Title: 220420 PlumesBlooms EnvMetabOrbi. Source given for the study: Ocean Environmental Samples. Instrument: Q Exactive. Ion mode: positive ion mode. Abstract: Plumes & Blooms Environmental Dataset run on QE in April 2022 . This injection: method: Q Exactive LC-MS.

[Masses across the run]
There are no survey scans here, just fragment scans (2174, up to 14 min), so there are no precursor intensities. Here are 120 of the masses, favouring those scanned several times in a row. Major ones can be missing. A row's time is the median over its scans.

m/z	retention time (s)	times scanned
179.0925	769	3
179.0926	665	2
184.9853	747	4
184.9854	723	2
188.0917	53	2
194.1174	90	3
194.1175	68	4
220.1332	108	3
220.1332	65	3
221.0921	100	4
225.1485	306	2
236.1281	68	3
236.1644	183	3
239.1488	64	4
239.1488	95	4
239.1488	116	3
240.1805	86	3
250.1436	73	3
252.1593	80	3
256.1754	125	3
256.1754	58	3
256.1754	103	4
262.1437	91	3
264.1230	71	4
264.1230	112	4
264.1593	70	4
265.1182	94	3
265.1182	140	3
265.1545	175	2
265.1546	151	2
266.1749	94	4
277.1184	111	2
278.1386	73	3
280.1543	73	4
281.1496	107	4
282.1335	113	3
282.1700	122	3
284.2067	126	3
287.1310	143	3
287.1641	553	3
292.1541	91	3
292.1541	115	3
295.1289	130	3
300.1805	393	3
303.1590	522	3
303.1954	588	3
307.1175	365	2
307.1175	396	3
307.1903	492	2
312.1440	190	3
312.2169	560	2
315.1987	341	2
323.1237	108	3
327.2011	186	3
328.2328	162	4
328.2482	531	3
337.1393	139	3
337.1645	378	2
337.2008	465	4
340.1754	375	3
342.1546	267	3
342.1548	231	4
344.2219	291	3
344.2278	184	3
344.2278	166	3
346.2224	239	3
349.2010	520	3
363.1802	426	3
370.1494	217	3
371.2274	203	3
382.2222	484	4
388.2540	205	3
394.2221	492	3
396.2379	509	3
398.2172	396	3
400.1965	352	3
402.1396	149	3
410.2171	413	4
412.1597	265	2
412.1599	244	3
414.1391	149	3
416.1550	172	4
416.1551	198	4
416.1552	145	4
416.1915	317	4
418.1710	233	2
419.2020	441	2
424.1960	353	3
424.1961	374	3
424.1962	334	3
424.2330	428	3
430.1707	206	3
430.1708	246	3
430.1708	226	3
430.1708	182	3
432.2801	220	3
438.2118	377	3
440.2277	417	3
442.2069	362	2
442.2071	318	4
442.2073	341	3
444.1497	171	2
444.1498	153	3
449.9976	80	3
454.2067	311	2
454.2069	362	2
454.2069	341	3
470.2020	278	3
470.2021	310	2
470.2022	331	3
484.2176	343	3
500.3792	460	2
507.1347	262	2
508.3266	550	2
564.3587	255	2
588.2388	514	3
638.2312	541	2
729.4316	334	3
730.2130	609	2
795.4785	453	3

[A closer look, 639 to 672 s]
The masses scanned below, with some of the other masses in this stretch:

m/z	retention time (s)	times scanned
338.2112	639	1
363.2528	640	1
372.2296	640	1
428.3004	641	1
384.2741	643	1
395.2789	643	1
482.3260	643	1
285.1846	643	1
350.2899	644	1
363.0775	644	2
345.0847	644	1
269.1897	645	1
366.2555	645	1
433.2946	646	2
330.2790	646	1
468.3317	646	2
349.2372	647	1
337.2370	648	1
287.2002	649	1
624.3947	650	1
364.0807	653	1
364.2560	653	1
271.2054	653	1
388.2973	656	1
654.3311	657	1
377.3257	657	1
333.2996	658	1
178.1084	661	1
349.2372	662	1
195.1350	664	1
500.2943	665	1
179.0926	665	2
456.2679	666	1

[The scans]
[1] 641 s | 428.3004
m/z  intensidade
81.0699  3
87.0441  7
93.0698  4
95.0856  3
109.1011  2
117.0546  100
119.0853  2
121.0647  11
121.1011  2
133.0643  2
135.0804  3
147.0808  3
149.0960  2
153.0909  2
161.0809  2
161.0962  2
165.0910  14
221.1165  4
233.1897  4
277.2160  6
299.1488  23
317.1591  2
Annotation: Ion C23H42NO6+, likely [M+NH4]+ of C23H38O6; structure open. Class: Benzene and substituted derivatives.
Fragment ions: m/z 299.1488 C15H23O6+ (loss of C8H19N) | m/z 277.2160 C18H29O2+ (loss of C5H13NO4) | m/z 165.0910 C10H13O2+ | m/z 121.0647 C8H9O+ | m/z 117.0546 C5H9O3+ | m/z 87.0441 C4H7O2+
Ranked candidates for C23H38O6 [M+NH4]+: 20% COC(=O)COCCOCCOCCOc1ccc(C(C)(C)CC(C)(C)C)cc1 (in silico) | 4% CCCCCCCCc1ccc(OCCOCCOCCOCC(=O)OC)cc1 | 76% other

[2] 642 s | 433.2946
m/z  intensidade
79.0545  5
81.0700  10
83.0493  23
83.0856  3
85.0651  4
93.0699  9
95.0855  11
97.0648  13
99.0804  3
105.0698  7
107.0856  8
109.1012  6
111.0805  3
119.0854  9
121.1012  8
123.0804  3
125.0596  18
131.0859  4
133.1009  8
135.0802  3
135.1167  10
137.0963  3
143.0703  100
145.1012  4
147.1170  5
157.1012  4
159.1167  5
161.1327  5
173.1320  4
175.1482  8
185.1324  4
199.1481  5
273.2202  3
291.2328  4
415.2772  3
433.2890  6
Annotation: The ion is C26H41O5+.
Fragment ions: m/z 199.1481 C15H19+ | m/z 175.1482 C13H19+ | m/z 161.1327 C12H17+ | m/z 159.1167 C12H15+ | m/z 147.1170 C11H15+ | m/z 143.0703 C7H11O3+ | m/z 135.1167 C10H15+ | m/z 125.0596 C7H9O2+ | m/z 121.1012 C9H13+ | m/z 119.0854 C9H11+ | m/z 109.1012 C8H13+ | m/z 107.0856 C8H11+ | m/z 105.0698 C8H9+ | m/z 97.0648 C6H9O+ | m/z 95.0855 C7H11+ | m/z 93.0699 C7H9+ | m/z 83.0493 C5H7O+ | m/z 81.0700 C6H9+ | m/z 79.0545 C6H7+

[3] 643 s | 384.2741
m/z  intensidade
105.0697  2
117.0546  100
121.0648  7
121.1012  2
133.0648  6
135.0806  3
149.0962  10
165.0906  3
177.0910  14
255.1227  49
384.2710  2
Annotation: The ion is C21H38NO5+. Class: Benzene and substituted derivatives.
Fragment ions: m/z 384.2710 C21H38NO5+ (precursor) | m/z 255.1227 C13H19O5+ (loss of C8H19N) | m/z 177.0910 C11H13O2+ | m/z 149.0962 C10H13O+ | m/z 133.0648 C9H9O+ | m/z 121.0648 C8H9O+ | m/z 117.0546 C5H9O3+

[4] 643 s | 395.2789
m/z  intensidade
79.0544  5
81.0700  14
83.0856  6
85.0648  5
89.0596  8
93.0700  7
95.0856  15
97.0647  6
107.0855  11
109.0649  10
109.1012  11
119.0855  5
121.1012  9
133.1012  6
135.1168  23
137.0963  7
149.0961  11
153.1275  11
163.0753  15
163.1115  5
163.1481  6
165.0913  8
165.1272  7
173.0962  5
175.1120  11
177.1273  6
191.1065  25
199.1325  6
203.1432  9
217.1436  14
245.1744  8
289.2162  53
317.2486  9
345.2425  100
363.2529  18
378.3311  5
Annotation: The ion is C23H39O5+.
Fragment ions: m/z 363.2529 C22H35O4+ (loss of CH4O) | m/z 345.2425 C22H33O3+ | m/z 289.2162 C19H29O2+ (loss of C4H10O3) | m/z 245.1744 C13H25O4+ (loss of C10H14O) | m/z 217.1436 C11H21O4+ (loss of C12H18O) | m/z 203.1432 C14H19O+ (loss of C9H20O4) | m/z 199.1325 C11H19O3+ (loss of C12H20O2) | m/z 191.1065 C12H15O2+ | m/z 177.1273 C12H17O+ | m/z 175.1120 C12H15O+ | m/z 173.0962 C12H13O+ | m/z 165.1272 C11H17O+ | m/z 165.0913 C10H13O2+ | m/z 163.1481 C12H19+ | m/z 163.1115 C11H15O+ | m/z 163.0753 C10H11O2+ | m/z 153.1275 C10H17O+ | m/z 149.0961 C10H13O+ | m/z 137.0963 C9H13O+ | m/z 135.1168 C10H15+ | m/z 121.1012 C9H13+ | m/z 119.0855 C9H11+ | m/z 109.1012 C8H13+ | m/z 109.0649 C7H9O+ | m/z 107.0855 C8H11+ | m/z 97.0647 C6H9O+ | m/z 95.0856 C7H11+ | m/z 93.0700 C7H9+ | m/z 85.0648 C5H9O+ | m/z 83.0856 C6H11+ | m/z 81.0700 C6H9+ | m/z 79.0544 C6H7+

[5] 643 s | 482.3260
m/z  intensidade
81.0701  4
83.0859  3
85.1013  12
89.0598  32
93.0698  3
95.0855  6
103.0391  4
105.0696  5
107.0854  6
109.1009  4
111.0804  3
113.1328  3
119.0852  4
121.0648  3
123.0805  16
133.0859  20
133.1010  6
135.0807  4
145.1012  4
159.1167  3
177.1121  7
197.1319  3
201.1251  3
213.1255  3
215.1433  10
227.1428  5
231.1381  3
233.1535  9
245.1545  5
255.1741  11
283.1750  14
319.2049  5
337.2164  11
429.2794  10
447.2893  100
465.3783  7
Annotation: Ion C30H44NO4+, likely [M+NH4]+ of C30H40O4; structure open.
Fragment ions: m/z 447.2893 C30H39O3+ (loss of H2O + NH3) | m/z 429.2794 C30H37O2+ (loss of 2 H2O + NH3) | m/z 337.2164 C23H29O2+ (loss of C7H15NO2) | m/z 319.2049 C23H27O+ (loss of C7H17NO3) | m/z 255.1741 C18H23O+ | m/z 245.1545 C16H21O2+ | m/z 233.1535 C15H21O2+ | m/z 227.1428 C16H19O+ | m/z 215.1433 C15H19O+ | m/z 123.0805 C8H11O+ | m/z 107.0854 C8H11+ | m/z 105.0696 C8H9+ | m/z 103.0391 C4H7O3+ | m/z 95.0855 C7H11+ | m/z 85.1013 C6H13+

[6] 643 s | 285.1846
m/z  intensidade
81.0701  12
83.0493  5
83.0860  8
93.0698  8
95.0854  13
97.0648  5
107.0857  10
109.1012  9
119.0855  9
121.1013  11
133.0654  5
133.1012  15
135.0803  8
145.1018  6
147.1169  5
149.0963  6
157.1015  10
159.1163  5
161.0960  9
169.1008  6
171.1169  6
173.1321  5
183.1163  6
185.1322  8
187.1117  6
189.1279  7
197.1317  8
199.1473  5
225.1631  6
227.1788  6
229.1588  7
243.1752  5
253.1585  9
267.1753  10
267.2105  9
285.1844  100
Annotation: The ion is C19H25O2+.
Fragment ions: m/z 285.1844 C19H25O2+ (precursor) | m/z 267.1753 C19H23O+ (loss of H2O) | m/z 253.1585 C18H21O+ (loss of CH4O) | m/z 243.1752 C17H23O+ (loss of C2H2O) | m/z 229.1588 C16H21O+ (loss of C3H4O) | m/z 227.1788 C17H23+ (loss of C2H2O2) | m/z 225.1631 C17H21+ (loss of C2H4O2) | m/z 199.1473 C15H19+ (loss of C4H6O2) | m/z 197.1317 C15H17+ (loss of C4H8O2) | m/z 189.1279 C13H17O+ (loss of C6H8O) | m/z 187.1117 C13H15O+ (loss of C6H10O) | m/z 185.1322 C14H17+ (loss of C5H8O2) | m/z 183.1163 C14H15+ (loss of C5H10O2) | m/z 173.1321 C13H17+ (loss of C6H8O2) | m/z 171.1169 C13H15+ (loss of C6H10O2) | m/z 169.1008 C13H13+ (loss of C6H12O2) | m/z 161.0960 C11H13O+ (loss of C8H12O) | m/z 159.1163 C12H15+ (loss of C7H10O2) | m/z 157.1015 C12H13+ (loss of C7H12O2) | m/z 149.0963 C10H13O+ (loss of C9H12O) | m/z 147.1169 C11H15+ (loss of C8H10O2) | m/z 135.0803 C9H11O+ (loss of C10H14O) | m/z 133.0654 C9H9O+ (loss of C10H16O) | m/z 121.1013 C9H13+ (loss of C10H12O2) | m/z 119.0855 C9H11+ (loss of C10H14O2) | m/z 109.1012 C8H13+ (loss of C11H12O2) | m/z 107.0857 C8H11+ (loss of C11H14O2) | m/z 97.0648 C6H9O+ (loss of C13H16O) | m/z 95.0854 C7H11+ (loss of C12H14O2) | m/z 93.0698 C7H9+ (loss of C12H16O2) | m/z 83.0860 C6H11+ | m/z 83.0493 C5H7O+ | m/z 81.0701 C6H9+

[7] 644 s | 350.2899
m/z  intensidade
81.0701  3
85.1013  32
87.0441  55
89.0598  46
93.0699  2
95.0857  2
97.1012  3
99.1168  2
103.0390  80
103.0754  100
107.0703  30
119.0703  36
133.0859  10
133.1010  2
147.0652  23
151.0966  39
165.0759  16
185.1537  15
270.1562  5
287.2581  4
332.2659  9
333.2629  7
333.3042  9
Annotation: Ion C18H40NO5+, likely [M+NH4]+ of C18H36O5; structure open.
Fragment ions: m/z 333.2629 C18H37O5+ (loss of NH3) | m/z 185.1537 C11H21O2+ | m/z 165.0759 C6H13O5+ (loss of C12H27N) | m/z 151.0966 C6H15O4+ (loss of C12H25NO) | m/z 147.0652 C6H11O4+ | m/z 119.0703 C5H11O3+ | m/z 107.0703 C4H11O3+ | m/z 103.0754 C5H11O2+ | m/z 103.0390 C4H7O3+ | m/z 87.0441 C4H7O2+ | m/z 85.1013 C6H13+

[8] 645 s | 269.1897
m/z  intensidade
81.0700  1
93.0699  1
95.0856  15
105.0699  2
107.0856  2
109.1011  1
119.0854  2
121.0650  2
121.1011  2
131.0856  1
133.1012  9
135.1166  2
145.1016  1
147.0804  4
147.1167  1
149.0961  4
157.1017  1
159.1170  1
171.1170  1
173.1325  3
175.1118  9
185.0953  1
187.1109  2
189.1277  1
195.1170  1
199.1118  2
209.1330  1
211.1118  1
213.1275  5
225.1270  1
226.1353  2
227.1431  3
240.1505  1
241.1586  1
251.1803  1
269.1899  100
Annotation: The ion is C19H25O+.
Fragment ions: m/z 269.1899 C19H25O+ (precursor) | m/z 251.1803 C19H23+ (loss of H2O) | m/z 241.1586 C17H21O+ (loss of C2H4) | m/z 227.1431 C16H19O+ (loss of C3H6) | m/z 226.1353 C16H18O+• | m/z 225.1270 C16H17O+ (loss of C3H8) | m/z 213.1275 C15H17O+ (loss of C4H8) | m/z 211.1118 C15H15O+ (loss of C4H10) | m/z 209.1330 C16H17+ (loss of C3H8O) | m/z 199.1118 C14H15O+ (loss of C5H10) | m/z 195.1170 C15H15+ (loss of C4H10O) | m/z 189.1277 C13H17O+ (loss of C6H8) | m/z 187.1109 C13H15O+ (loss of C6H10) | m/z 185.0953 C13H13O+ (loss of C6H12) | m/z 175.1118 C12H15O+ (loss of C7H10) | m/z 173.1325 C13H17+ (loss of C6H8O) | m/z 171.1170 C13H15+ (loss of C6H10O) | m/z 159.1170 C12H15+ (loss of C7H10O) | m/z 157.1017 C12H13+ (loss of C7H12O) | m/z 149.0961 C10H13O+ (loss of C9H12) | m/z 147.1167 C11H15+ (loss of C8H10O) | m/z 147.0804 C10H11O+ (loss of C9H14) | m/z 135.1166 C10H15+ (loss of C9H10O) | m/z 131.0856 C10H11+ (loss of C9H14O) | m/z 121.1011 C9H13+ (loss of C10H12O) | m/z 121.0650 C8H9O+ (loss of C11H16) | m/z 119.0854 C9H11+ (loss of C10H14O) | m/z 109.1011 C8H13+ (loss of C11H12O) | m/z 107.0856 C8H11+ (loss of C11H14O) | m/z 105.0699 C8H9+ (loss of C11H16O) | m/z 95.0856 C7H11+ (loss of C12H14O) | m/z 93.0699 C7H9+ (loss of C12H16O) | m/z 81.0700 C6H9+ (loss of C13H16O)

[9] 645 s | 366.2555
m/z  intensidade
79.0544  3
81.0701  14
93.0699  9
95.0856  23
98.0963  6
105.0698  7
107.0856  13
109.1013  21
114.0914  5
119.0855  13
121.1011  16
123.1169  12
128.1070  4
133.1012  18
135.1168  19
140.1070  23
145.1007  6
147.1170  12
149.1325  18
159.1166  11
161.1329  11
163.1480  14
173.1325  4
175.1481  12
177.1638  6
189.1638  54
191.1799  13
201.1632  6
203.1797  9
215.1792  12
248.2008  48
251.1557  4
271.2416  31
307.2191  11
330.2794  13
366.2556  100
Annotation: Tentative composition C22H37ClNO+.
Fragment ions: m/z 366.2556 C22H37ClNO+ (precursor) | m/z 330.2794 C22H36NO+ (loss of HCl) | m/z 307.2191 C20H32Cl+ (loss of C2H5NO) | m/z 271.2416 C20H31+ (loss of C2H6ClNO) | m/z 251.1557 C16H24Cl+ (loss of C6H13NO) | m/z 248.2008 C16H26NO+ (loss of C6H11Cl) | m/z 215.1792 C16H23+ (loss of C6H14ClNO) | m/z 203.1797 C15H23+ (loss of C7H14ClNO) | m/z 201.1632 C15H21+ (loss of C7H16ClNO) | m/z 191.1799 C14H23+ (loss of C8H14ClNO) | m/z 189.1638 C14H21+ (loss of C8H16ClNO) | m/z 177.1638 C13H21+ (loss of C9H16ClNO) | m/z 175.1481 C13H19+ (loss of C9H18ClNO) | m/z 173.1325 C13H17+ (loss of C9H20ClNO) | m/z 163.1480 C12H19+ | m/z 161.1329 C12H17+ | m/z 159.1166 C12H15+ | m/z 149.1325 C11H17+ | m/z 147.1170 C11H15+ | m/z 140.1070 C8H14NO+ | m/z 135.1168 C10H15+ | m/z 128.1070 C7H14NO+ | m/z 123.1169 C9H15+ | m/z 121.1011 C9H13+ | m/z 119.0855 C9H11+ | m/z 114.0914 C6H12NO+ | m/z 109.1013 C8H13+ | m/z 107.0856 C8H11+ | m/z 105.0698 C8H9+ | m/z 98.0963 C6H12N+ | m/z 95.0856 C7H11+ | m/z 93.0699 C7H9+ | m/z 81.0701 C6H9+ | m/z 79.0544 C6H7+
Ranked candidates for C22H36ClNO [M+H]+: 45% Arachidonyl-2'-chloroethylamide, CCCCCC=CCC=CCC=CCC=CCCCC(=O)NCCCl | 55% other

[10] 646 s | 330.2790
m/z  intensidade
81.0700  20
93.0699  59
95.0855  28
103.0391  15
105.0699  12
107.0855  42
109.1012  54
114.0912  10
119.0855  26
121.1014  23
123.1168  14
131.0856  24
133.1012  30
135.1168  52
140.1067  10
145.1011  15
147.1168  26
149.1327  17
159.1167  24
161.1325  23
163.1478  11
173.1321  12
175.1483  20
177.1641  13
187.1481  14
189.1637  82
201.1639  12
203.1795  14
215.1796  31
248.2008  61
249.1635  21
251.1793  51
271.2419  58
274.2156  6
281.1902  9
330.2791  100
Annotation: The ion is C22H36NO+.
Fragment ions: m/z 330.2791 C22H36NO+ (precursor) | m/z 274.2156 C18H28NO+ (loss of C4H8) | m/z 271.2419 C20H31+ (loss of C2H5NO) | m/z 248.2008 C16H26NO+ (loss of C6H10) | m/z 215.1796 C16H23+ (loss of C6H13NO) | m/z 203.1795 C15H23+ (loss of C7H13NO) | m/z 201.1639 C15H21+ (loss of C7H15NO) | m/z 189.1637 C14H21+ (loss of C8H15NO) | m/z 187.1481 C14H19+ (loss of C8H17NO) | m/z 177.1641 C13H21+ (loss of C9H15NO) | m/z 175.1483 C13H19+ (loss of C9H17NO) | m/z 173.1321 C13H17+ (loss of C9H19NO) | m/z 163.1478 C12H19+ (loss of C10H17NO) | m/z 161.1325 C12H17+ (loss of C10H19NO) | m/z 159.1167 C12H15+ (loss of C10H21NO) | m/z 149.1327 C11H17+ (loss of C11H19NO) | m/z 147.1168 C11H15+ (loss of C11H21NO) | m/z 140.1067 C8H14NO+ (loss of C14H22) | m/z 135.1168 C10H15+ (loss of C12H21NO) | m/z 131.0856 C10H11+ (loss of C12H25NO) | m/z 123.1168 C9H15+ | m/z 121.1014 C9H13+ | m/z 119.0855 C9H11+ | m/z 114.0912 C6H12NO+ | m/z 109.1012 C8H13+ | m/z 107.0855 C8H11+ | m/z 105.0699 C8H9+ | m/z 95.0855 C7H11+ | m/z 93.0699 C7H9+ | m/z 81.0700 C6H9+

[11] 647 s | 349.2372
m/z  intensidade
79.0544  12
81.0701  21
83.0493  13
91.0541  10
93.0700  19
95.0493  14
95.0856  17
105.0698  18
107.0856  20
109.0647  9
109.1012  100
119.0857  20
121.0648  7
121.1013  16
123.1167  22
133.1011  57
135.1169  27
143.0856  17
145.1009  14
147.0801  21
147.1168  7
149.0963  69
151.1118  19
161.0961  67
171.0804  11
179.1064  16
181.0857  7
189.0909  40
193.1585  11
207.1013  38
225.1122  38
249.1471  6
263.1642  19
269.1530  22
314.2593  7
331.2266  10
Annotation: The ion is C21H33O4+.
Fragment ions: m/z 331.2266 C21H31O3+ (loss of H2O) | m/z 269.1530 C18H21O2+ | m/z 263.1642 C16H23O3+ (loss of C5H10O) | m/z 225.1122 C12H17O4+ (loss of C9H16) | m/z 207.1013 C12H15O3+ (loss of C9H18O) | m/z 193.1585 C13H21O+ (loss of C8H12O3) | m/z 189.0909 C12H13O2+ (loss of C9H20O2) | m/z 181.0857 C10H13O3+ (loss of C11H20O) | m/z 179.1064 C11H15O2+ (loss of C10H18O2) | m/z 171.0804 C12H11O+ | m/z 161.0961 C11H13O+ (loss of C10H20O3) | m/z 151.1118 C10H15O+ (loss of C11H18O3) | m/z 149.0963 C10H13O+ | m/z 147.1168 C11H15+ | m/z 147.0801 C10H11O+ | m/z 143.0856 C11H11+ | m/z 135.1169 C10H15+ | m/z 123.1167 C9H15+ | m/z 121.1013 C9H13+ | m/z 121.0648 C8H9O+ | m/z 119.0857 C9H11+ | m/z 109.1012 C8H13+ | m/z 109.0647 C7H9O+ | m/z 107.0856 C8H11+ | m/z 105.0698 C8H9+ | m/z 95.0856 C7H11+ | m/z 95.0493 C6H7O+ | m/z 93.0700 C7H9+ | m/z 91.0541 C7H7+ | m/z 83.0493 C5H7O+ | m/z 81.0701 C6H9+ | m/z 79.0544 C6H7+

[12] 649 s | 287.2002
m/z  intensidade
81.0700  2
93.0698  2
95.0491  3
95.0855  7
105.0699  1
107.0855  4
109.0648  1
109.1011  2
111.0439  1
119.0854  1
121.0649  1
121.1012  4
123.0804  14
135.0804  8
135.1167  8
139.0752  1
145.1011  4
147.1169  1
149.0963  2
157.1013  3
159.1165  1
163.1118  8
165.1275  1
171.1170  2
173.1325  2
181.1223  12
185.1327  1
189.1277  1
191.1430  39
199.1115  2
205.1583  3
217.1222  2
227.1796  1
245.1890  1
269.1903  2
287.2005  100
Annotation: The ion is C19H27O2+.
Fragment ions: m/z 287.2005 C19H27O2+ (precursor) | m/z 269.1903 C19H25O+ (loss of H2O) | m/z 217.1222 C14H17O2+ (loss of C5H10) | m/z 205.1583 C14H21O+ (loss of C5H6O) | m/z 199.1115 C14H15O+ (loss of C5H12O) | m/z 191.1430 C13H19O+ (loss of C6H8O) | m/z 181.1223 C11H17O2+ (loss of C8H10) | m/z 173.1325 C13H17+ (loss of C6H10O2) | m/z 171.1170 C13H15+ (loss of C6H12O2) | m/z 163.1118 C11H15O+ (loss of C8H12O) | m/z 157.1013 C12H13+ (loss of C7H14O2) | m/z 149.0963 C10H13O+ (loss of C9H14O) | m/z 135.1167 C10H15+ (loss of C9H12O2) | m/z 135.0804 C9H11O+ (loss of C10H16O) | m/z 123.0804 C8H11O+ (loss of C11H16O) | m/z 121.1012 C9H13+ (loss of C10H14O2) | m/z 107.0855 C8H11+ (loss of C11H16O2) | m/z 95.0855 C7H11+ (loss of C12H16O2) | m/z 95.0491 C6H7O+ (loss of C13H20O) | m/z 93.0698 C7H9+ (loss of C12H18O2) | m/z 81.0700 C6H9+

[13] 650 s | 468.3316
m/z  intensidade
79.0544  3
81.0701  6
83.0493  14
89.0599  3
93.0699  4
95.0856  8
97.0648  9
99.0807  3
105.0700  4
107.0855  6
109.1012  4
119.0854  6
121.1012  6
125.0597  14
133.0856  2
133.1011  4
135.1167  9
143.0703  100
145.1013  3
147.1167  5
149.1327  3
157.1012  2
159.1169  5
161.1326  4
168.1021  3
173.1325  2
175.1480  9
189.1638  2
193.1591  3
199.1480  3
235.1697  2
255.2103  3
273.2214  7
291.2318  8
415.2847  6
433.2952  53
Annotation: The ion is C26H46NO6+.
Fragment ions: m/z 433.2952 C26H41O5+ (loss of H2O + NH3) | m/z 415.2847 C26H39O4+ (loss of 2 H2O + NH3) | m/z 291.2318 C19H31O2+ (loss of C7H15NO4) | m/z 273.2214 C19H29O+ (loss of C7H17NO5) | m/z 175.1480 C13H19+ | m/z 159.1169 C12H15+ | m/z 147.1167 C11H15+ | m/z 143.0703 C7H11O3+ | m/z 135.1167 C10H15+ | m/z 125.0597 C7H9O2+ | m/z 121.1012 C9H13+ | m/z 119.0854 C9H11+ | m/z 107.0855 C8H11+ | m/z 97.0648 C6H9O+ | m/z 95.0856 C7H11+ | m/z 83.0493 C5H7O+ | m/z 81.0701 C6H9+

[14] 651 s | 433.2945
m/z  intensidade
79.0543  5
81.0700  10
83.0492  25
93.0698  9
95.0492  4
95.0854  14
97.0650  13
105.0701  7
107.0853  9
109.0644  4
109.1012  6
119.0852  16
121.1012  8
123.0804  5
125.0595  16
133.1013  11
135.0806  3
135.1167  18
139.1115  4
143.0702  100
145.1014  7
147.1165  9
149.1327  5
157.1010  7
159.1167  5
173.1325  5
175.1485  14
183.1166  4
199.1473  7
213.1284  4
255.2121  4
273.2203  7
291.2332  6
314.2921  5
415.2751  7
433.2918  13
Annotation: The ion is C26H41O5+.
Fragment ions: m/z 433.2918 C26H41O5+ (precursor) | m/z 273.2203 C19H29O+ (loss of C7H12O4) | m/z 199.1473 C15H19+ | m/z 175.1485 C13H19+ | m/z 173.1325 C13H17+ | m/z 159.1167 C12H15+ | m/z 157.1010 C12H13+ | m/z 149.1327 C11H17+ | m/z 147.1165 C11H15+ | m/z 143.0702 C7H11O3+ | m/z 139.1115 C9H15O+ | m/z 135.1167 C10H15+ | m/z 125.0595 C7H9O2+ | m/z 123.0804 C8H11O+ | m/z 121.1012 C9H13+ | m/z 119.0852 C9H11+ | m/z 109.1012 C8H13+ | m/z 107.0853 C8H11+ | m/z 105.0701 C8H9+ | m/z 97.0650 C6H9O+ | m/z 95.0854 C7H11+ | m/z 93.0698 C7H9+ | m/z 83.0492 C5H7O+ | m/z 81.0700 C6H9+ | m/z 79.0543 C6H7+

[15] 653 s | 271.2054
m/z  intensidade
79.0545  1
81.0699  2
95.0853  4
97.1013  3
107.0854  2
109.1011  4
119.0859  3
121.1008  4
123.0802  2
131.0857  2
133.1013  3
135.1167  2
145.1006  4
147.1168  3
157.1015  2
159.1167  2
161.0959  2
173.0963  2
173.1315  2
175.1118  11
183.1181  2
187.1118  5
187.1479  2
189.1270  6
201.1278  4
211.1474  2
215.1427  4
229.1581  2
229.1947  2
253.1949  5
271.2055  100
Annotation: The ion is C19H27O+.
Fragment ions: m/z 271.2055 C19H27O+ (precursor) | m/z 253.1949 C19H25+ (loss of H2O) | m/z 229.1947 C17H25+ (loss of C2H2O) | m/z 229.1581 C16H21O+ (loss of C3H6) | m/z 215.1427 C15H19O+ (loss of C4H8) | m/z 211.1474 C16H19+ (loss of C3H8O) | m/z 201.1278 C14H17O+ (loss of C5H10) | m/z 189.1270 C13H17O+ (loss of C6H10) | m/z 187.1479 C14H19+ (loss of C5H8O) | m/z 187.1118 C13H15O+ (loss of C6H12) | m/z 175.1118 C12H15O+ (loss of C7H12) | m/z 173.0963 C12H13O+ (loss of C7H14) | m/z 161.0959 C11H13O+ (loss of C8H14) | m/z 159.1167 C12H15+ (loss of C7H12O) | m/z 157.1015 C12H13+ (loss of C7H14O) | m/z 147.1168 C11H15+ (loss of C8H12O) | m/z 135.1167 C10H15+ (loss of C9H12O) | m/z 131.0857 C10H11+ (loss of C9H16O) | m/z 123.0802 C8H11O+ (loss of C11H16) | m/z 121.1008 C9H13+ (loss of C10H14O) | m/z 119.0859 C9H11+ (loss of C10H16O) | m/z 109.1011 C8H13+ (loss of C11H14O) | m/z 107.0854 C8H11+ (loss of C11H16O) | m/z 97.1013 C7H13+ (loss of C12H14O) | m/z 95.0853 C7H11+ (loss of C12H16O) | m/z 81.0699 C6H9+ (loss of C13H18O) | m/z 79.0545 C6H7+ (loss of C13H20O)

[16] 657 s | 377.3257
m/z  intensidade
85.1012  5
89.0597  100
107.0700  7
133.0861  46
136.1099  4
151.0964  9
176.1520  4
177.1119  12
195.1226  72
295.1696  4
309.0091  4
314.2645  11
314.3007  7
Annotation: Ion C21H45O5+, likely [M+H]+ of C21H44O5; structure open. Class: Organooxygen compounds.
Fragment ions: m/z 195.1226 C8H19O5+ (loss of C13H26) | m/z 151.0964 C6H15O4+ | m/z 107.0700 C4H11O3+ | m/z 85.1012 C6H13+
Ranked candidates for C21H44O5 [M+H]+: 43% 2-[2-[2-(2-tridecoxyethoxy)ethoxy]ethoxy]ethanol, CCCCCCCCCCCCCOCCOCCOCCOCCO | 5% 2-[2-[2-[2-(11-methyldodecoxy)ethoxy]ethoxy]ethoxy]ethanol, CC(C)CCCCCCCCCCOCCOCCOCCOCCO | 52% other

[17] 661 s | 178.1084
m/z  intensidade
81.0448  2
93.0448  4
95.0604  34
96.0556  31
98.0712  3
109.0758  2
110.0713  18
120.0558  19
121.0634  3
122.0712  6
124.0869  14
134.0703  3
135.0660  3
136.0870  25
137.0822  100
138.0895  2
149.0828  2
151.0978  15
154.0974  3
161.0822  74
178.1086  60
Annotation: The ion is C8H12N5+.
Fragment ions: m/z 178.1086 C8H12N5+ (precursor) | m/z 161.0822 C8H9N4+ (loss of NH3) | m/z 151.0978 C7H11N4+ (loss of HCN) | m/z 137.0822 C6H9N4+ (loss of C2H3N) | m/z 136.0870 C7H10N3+ (loss of CH2N2) | m/z 124.0869 C6H10N3+ (loss of C2H2N2) | m/z 122.0712 C6H8N3+ (loss of C2H4N2) | m/z 120.0558 C6H6N3+ (loss of C2H6N2) | m/z 110.0713 C5H8N3+ (loss of C3H4N2) | m/z 96.0556 C4H6N3+ (loss of C4H6N2) | m/z 95.0604 C5H7N2+ (loss of C3H5N3)

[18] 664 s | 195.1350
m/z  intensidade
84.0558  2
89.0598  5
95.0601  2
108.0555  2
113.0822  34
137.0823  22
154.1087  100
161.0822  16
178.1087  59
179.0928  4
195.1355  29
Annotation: The ion is C8H15N6+.
Fragment ions: m/z 195.1355 C8H15N6+ (precursor) | m/z 178.1087 C8H12N5+ (loss of NH3) | m/z 154.1087 C6H12N5+ (loss of C2H3N) | m/z 137.0823 C6H9N4+ (loss of C2H6N2) | m/z 113.0822 C4H9N4+ (loss of C4H6N2)

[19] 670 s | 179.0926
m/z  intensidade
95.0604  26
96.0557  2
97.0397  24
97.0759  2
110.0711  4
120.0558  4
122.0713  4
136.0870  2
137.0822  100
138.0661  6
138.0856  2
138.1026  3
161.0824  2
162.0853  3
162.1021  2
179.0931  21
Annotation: The ion is C8H11N4O+.
Fragment ions: m/z 179.0931 C8H11N4O+ (precursor) | m/z 138.0661 C6H8N3O+ (loss of C2H3N) | m/z 137.0822 C6H9N4+ (loss of C2H2O) | m/z 122.0713 C6H8N3+ (loss of C2H3NO) | m/z 110.0711 C5H8N3+ (loss of C3H3NO) | m/z 97.0397 C4H5N2O+ (loss of C4H6N2) | m/z 95.0604 C5H7N2+ (loss of C3H4N2O)

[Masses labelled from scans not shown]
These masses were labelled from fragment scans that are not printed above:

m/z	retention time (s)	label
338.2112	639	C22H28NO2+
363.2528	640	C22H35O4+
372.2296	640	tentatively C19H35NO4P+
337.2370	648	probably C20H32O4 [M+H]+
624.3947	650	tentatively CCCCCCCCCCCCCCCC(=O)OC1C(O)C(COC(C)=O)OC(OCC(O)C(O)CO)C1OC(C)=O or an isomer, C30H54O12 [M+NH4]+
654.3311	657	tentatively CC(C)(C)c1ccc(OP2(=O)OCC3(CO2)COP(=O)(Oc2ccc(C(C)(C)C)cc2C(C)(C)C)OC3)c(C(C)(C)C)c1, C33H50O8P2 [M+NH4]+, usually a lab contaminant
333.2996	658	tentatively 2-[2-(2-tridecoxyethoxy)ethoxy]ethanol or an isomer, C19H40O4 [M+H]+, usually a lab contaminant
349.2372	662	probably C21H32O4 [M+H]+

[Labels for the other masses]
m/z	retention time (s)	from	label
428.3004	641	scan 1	probably C23H38O6 [M+NH4]+
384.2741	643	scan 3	C21H38NO5+
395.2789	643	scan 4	C23H39O5+
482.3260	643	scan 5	probably C30H40O4 [M+NH4]+
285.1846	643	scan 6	C19H25O2+
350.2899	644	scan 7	probably C18H36O5 [M+NH4]+
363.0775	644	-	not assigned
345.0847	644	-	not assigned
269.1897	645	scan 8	C19H25O+
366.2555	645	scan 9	tentatively C22H37ClNO+
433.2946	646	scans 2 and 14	C26H41O5+
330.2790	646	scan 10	C22H36NO+
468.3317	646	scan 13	C26H46NO6+
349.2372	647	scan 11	C21H33O4+
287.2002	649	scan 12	C19H27O2+
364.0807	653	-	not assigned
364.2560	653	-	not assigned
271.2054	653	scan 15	C19H27O+
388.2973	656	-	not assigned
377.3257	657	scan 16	probably C21H44O5 [M+H]+
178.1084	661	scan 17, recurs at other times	C8H12N5+ (perhaps background, or a peak's tail)
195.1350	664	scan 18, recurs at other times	C8H15N6+ (perhaps background, or a peak's tail)
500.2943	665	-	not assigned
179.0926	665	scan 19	C8H11N4O+
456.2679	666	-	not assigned